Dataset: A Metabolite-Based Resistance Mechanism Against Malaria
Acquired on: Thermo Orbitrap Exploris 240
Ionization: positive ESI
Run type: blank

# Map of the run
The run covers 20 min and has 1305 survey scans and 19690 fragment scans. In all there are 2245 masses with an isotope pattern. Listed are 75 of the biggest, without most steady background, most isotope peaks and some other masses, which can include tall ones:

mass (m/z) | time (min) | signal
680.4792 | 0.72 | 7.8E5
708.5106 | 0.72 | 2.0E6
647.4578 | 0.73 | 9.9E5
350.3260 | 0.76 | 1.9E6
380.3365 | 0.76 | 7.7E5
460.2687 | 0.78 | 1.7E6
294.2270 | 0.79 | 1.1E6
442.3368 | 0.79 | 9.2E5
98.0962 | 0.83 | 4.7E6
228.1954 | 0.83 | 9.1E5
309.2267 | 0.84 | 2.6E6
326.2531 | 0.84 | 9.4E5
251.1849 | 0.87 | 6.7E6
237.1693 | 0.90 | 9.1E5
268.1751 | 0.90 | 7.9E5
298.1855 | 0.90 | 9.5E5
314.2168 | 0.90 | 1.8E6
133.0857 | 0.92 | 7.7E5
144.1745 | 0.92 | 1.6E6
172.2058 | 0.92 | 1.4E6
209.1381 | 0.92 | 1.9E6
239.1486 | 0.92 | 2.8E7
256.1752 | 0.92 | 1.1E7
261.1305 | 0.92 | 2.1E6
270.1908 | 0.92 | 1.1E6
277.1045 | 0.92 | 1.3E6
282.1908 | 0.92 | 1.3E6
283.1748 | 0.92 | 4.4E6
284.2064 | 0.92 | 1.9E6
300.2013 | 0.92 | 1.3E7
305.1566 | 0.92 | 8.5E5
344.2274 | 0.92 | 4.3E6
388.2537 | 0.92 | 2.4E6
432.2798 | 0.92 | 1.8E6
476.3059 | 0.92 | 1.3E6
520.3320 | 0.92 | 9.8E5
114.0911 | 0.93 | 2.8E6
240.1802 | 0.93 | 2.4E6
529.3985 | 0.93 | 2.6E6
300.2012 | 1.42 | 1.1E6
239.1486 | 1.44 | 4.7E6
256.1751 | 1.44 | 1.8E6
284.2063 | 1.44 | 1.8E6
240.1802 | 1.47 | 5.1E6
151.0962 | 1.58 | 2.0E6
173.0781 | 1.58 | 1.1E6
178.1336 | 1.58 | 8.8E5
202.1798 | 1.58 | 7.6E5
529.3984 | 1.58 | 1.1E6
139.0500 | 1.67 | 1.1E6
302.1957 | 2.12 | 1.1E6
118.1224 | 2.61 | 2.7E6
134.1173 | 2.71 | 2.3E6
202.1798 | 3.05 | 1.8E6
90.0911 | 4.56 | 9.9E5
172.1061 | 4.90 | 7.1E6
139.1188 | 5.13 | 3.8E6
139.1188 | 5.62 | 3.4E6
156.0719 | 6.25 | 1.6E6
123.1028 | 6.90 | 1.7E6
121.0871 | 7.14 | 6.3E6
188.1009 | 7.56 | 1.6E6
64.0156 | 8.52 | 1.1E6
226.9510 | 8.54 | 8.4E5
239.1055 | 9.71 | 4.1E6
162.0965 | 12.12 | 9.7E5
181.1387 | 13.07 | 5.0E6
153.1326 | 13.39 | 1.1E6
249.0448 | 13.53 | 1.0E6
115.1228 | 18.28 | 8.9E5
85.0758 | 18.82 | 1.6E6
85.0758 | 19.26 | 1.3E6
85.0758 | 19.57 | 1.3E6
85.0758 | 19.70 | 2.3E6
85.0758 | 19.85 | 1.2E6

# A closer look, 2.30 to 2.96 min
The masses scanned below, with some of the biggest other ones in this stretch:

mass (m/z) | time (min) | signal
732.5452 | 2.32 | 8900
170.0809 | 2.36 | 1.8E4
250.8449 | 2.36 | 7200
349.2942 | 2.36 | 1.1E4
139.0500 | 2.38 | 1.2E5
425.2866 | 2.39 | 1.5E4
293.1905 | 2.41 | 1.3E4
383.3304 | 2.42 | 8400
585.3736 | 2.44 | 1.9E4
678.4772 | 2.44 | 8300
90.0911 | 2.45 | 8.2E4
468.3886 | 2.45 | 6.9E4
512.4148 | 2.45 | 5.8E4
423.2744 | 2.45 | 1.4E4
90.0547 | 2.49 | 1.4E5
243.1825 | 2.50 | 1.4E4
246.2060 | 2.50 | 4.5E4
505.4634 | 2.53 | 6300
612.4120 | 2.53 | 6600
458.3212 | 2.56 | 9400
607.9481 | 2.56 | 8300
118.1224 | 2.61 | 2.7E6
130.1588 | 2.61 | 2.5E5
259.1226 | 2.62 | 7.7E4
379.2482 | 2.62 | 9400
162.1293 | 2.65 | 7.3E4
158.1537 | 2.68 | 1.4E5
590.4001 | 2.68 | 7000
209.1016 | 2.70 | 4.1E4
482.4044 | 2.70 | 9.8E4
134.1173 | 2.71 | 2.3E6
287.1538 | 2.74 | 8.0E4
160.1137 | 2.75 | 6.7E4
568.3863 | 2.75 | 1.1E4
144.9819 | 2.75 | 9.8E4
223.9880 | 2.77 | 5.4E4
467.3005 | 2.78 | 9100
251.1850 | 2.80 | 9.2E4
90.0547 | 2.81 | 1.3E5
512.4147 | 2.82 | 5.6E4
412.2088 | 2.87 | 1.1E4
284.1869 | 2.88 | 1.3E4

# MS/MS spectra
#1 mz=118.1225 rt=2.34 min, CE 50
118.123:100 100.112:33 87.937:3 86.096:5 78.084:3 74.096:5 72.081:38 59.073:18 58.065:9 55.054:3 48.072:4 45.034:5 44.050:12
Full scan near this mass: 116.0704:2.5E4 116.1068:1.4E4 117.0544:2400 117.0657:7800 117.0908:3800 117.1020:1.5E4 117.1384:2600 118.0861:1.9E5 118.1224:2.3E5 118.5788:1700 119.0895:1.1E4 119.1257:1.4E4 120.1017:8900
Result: [M+H]+ of C6H15NO; a weak lead is N,N-Diethylethanolamine, CCN(CC)CCO or something close to it. Likely class: Organonitrogen compounds.
Candidates for C6H15NO [M+H]+, with the chance of each:
  N,N-Diethylethanolamine, CCN(CC)CCO, p=0.43
  something else, p=0.57
Assigned peaks:
  44.050 C2H6N+ (loss of C4H10O)
  45.034 C2H5O+ (loss of C4H11N)
  55.054 C4H7+
  58.065 C3H8N+ (loss of C3H8O)
  72.081 C4H10N+ (loss of C2H6O)
  74.096 C4H12N+ (loss of C2H4O)
  86.096 C5H12N+ (loss of CH4O)
  100.112 C6H14N+ (loss of H2O)
  118.123 precursor

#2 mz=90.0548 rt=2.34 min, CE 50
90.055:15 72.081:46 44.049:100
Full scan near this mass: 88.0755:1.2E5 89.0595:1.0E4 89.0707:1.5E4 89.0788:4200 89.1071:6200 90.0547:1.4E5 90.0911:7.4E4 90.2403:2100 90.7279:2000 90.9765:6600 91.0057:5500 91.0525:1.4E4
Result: Tentatively Alanine, CC(N)C(=O)O (C3H7NO2, [M+H]+). Likely class: Carboxylic acids and derivatives.
Candidates for C3H7NO2 [M+H]+, with the chance of each:
  Alanine, CC(N)C(=O)O, p=0.51
  Sarcosine, CNCC(=O)O, p=0.13
  something else, p=0.36
Assigned peaks:
  44.049 C2H6N+ (loss of CH2O2)
  90.055 precursor

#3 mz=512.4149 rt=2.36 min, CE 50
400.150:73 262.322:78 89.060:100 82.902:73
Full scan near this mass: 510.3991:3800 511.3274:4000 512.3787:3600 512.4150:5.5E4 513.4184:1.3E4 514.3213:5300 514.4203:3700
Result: Best ion formula, uncertain: C26H58NO8+. A better scan would help confirm this. Some main peaks are unassigned, so the spectrum may be mixed.

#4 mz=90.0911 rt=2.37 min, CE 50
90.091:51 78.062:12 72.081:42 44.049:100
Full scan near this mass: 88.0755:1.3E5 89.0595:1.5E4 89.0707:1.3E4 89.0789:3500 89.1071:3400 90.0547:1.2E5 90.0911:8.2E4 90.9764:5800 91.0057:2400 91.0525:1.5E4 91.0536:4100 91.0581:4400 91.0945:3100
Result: Ion C4H12NO+, likely [M+H]+ of C4H11NO; structure open. The spectrum may be mixed.
Candidates for C4H11NO [M+H]+, with the chance of each:
  Dimethylethanolamine, CN(C)CCO, p=0.30
  2-(ethylamino)ethanol, CCNCCO, p=0.04
  something else, p=0.66
Assigned peaks:
  44.049 C2H6N+ (loss of C2H6O)
  72.081 C4H10N+ (loss of H2O)
  90.091 precursor

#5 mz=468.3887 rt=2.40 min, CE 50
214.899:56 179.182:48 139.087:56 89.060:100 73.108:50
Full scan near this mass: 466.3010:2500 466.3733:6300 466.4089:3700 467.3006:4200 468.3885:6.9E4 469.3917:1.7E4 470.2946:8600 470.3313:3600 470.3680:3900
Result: Best ion formula, uncertain: C24H54NO7+. A better scan would help confirm this. Some main peaks are unassigned, so the spectrum may be mixed.

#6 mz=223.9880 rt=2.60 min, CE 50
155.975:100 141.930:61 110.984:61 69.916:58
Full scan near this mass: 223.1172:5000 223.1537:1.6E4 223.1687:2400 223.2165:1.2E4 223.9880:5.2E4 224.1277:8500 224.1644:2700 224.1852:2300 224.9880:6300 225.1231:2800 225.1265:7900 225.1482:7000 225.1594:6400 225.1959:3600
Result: Reads as inorganic or metal-containing ion.

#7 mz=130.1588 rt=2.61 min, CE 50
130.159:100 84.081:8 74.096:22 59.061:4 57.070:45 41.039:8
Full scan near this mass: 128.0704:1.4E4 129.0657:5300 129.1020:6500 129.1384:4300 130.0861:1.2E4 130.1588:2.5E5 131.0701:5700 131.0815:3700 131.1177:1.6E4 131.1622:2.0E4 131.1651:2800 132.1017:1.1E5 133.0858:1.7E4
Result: Ion formula C8H20N+; adduct and structure open. Likely class: Organonitrogen compounds.
Assigned peaks:
  41.039 C3H5+
  57.070 C4H9+ (loss of C4H11N)
  74.096 C4H12N+ (loss of C4H8)
  130.159 precursor

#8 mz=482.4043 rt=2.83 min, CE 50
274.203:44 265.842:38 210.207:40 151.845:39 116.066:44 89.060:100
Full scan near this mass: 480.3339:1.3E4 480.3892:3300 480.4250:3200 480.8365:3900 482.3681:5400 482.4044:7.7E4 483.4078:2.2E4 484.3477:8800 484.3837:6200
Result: Best ion formula, uncertain: C25H56NO7+. A better scan would help confirm this. Some main peaks are unassigned, so the spectrum may be mixed.

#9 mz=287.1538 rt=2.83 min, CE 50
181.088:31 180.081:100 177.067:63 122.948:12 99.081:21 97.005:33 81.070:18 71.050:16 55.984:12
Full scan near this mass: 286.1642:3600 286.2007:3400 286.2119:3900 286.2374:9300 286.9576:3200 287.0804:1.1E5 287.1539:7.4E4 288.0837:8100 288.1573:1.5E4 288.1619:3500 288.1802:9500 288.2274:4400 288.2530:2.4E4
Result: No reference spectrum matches. No formula scored well. The spectrum may be mixed.

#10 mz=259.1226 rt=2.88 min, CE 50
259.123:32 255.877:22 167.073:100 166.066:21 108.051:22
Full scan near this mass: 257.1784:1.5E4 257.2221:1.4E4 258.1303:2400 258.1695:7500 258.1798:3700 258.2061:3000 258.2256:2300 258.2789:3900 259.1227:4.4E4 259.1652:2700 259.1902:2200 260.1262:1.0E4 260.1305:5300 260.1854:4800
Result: Best ion formula, uncertain: C18H15N2+.
Candidates for C18H14N2 [M+H]+, with the chance of each:
  4-carbazol-9-ylaniline, Nc1ccc(-n2c3ccccc3c3ccccc32)cc1, p=0.18
  N-phenyl-5H-indeno[1,2-b]pyridin-5-amine, c1ccc(NC2c3ccccc3-c3ncccc32)cc1, p=0.05
  something else, p=0.77
Assigned peaks:
  166.066 C12H8N+ (loss of C6H7N)
  167.073 C12H9N+•
  259.123 precursor

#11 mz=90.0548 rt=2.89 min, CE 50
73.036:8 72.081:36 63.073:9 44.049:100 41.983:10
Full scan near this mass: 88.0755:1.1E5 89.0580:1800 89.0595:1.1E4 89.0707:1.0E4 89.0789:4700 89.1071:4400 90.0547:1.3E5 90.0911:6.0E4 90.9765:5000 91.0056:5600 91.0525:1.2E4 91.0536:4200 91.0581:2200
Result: Ion C3H8NO2+, likely [M+H]+ of C3H7NO2; structure open. A better scan would help confirm this.
Candidates for C3H7NO2 [M+H]+, with the chance of each:
  Alanine, CC(N)C(=O)O, p=0.13
  beta-Alanine, NCCC(=O)O, p=0.03
  Sarcosine, CNCC(=O)O, p=0.03
  something else, p=0.81
Assigned peaks:
  44.049 C2H6N+ (loss of CH2O2)

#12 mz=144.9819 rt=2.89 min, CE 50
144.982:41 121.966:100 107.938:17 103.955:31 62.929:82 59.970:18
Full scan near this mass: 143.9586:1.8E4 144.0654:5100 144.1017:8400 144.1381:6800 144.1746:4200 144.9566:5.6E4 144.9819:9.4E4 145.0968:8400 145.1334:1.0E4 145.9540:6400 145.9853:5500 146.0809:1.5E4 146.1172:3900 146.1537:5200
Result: Reads as inorganic or metal-containing ion.

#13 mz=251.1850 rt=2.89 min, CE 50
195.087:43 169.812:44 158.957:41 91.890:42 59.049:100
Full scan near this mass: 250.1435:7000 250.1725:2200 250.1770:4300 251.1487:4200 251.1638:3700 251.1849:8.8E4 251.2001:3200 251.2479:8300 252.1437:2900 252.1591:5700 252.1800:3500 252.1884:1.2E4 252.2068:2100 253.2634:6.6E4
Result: Ion formula C12H27O5+; adduct and structure open. A better scan would help confirm this. Some main peaks are unassigned, so the spectrum may be mixed.

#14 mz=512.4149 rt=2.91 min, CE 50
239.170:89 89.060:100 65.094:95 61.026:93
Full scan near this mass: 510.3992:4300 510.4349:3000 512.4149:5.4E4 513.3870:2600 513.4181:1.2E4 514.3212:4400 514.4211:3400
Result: Best ion formula, uncertain: C26H58NO8+. A better scan would help confirm this. Some main peaks are unassigned, so the spectrum may be mixed.

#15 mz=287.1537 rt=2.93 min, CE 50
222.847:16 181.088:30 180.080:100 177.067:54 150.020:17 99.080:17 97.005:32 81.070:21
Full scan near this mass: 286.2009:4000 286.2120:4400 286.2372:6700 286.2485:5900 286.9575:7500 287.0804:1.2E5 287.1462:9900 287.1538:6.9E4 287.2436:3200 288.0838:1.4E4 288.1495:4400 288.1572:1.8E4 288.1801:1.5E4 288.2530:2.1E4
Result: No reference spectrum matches. No formula scored well. The spectrum may be mixed.

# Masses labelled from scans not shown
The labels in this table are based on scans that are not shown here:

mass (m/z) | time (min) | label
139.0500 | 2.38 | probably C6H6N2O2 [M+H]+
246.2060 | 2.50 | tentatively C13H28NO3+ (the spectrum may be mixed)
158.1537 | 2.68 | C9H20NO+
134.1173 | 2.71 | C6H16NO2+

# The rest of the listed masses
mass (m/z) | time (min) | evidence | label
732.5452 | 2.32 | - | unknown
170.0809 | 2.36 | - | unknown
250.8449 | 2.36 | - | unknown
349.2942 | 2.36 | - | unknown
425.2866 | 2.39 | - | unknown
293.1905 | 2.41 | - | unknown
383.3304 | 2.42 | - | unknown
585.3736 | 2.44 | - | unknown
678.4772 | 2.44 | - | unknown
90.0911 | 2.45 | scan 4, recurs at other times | probably C4H11NO [M+H]+ (the spectrum may be mixed) (perhaps background, or a peak's tail)
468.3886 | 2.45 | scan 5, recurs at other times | tentatively C24H54NO7+ (the spectrum may be mixed) (perhaps background, or a peak's tail)
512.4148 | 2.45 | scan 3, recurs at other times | tentatively C26H58NO8+ (the spectrum may be mixed) (perhaps background, or a peak's tail)
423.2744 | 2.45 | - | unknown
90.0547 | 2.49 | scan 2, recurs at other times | tentatively Alanine, C3H7NO2 [M+H]+ (perhaps background, or a peak's tail)
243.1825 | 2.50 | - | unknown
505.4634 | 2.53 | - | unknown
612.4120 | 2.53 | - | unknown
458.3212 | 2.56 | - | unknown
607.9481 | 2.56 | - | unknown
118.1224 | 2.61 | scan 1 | tentatively N,N-Diethylethanolamine or an isomer, C6H15NO [M+H]+, usually a lab contaminant
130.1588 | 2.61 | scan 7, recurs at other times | C8H20N+ (perhaps background, or a peak's tail)
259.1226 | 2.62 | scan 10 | tentatively C18H15N2+
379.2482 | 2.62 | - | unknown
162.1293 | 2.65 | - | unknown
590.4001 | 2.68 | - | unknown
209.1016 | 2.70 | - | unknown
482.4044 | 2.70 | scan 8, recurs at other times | tentatively C25H56NO7+ (the spectrum may be mixed) (perhaps background, or a peak's tail)
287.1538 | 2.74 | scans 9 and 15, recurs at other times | unknown (perhaps background, or a peak's tail)
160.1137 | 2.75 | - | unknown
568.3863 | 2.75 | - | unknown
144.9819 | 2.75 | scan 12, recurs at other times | probably an inorganic or metal-containing ion (perhaps background, or a peak's tail)
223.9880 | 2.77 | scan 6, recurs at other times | probably an inorganic or metal-containing ion (perhaps background, or a peak's tail)
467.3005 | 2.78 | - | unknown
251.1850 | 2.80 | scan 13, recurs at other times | probably C12H27O5+ (the spectrum may be mixed) (perhaps background, or a peak's tail)
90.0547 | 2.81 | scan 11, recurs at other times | probably C3H7NO2 [M+H]+ (perhaps background, or a peak's tail)
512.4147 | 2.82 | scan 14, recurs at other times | tentatively C26H58NO8+ (the spectrum may be mixed) (perhaps background, or a peak's tail)
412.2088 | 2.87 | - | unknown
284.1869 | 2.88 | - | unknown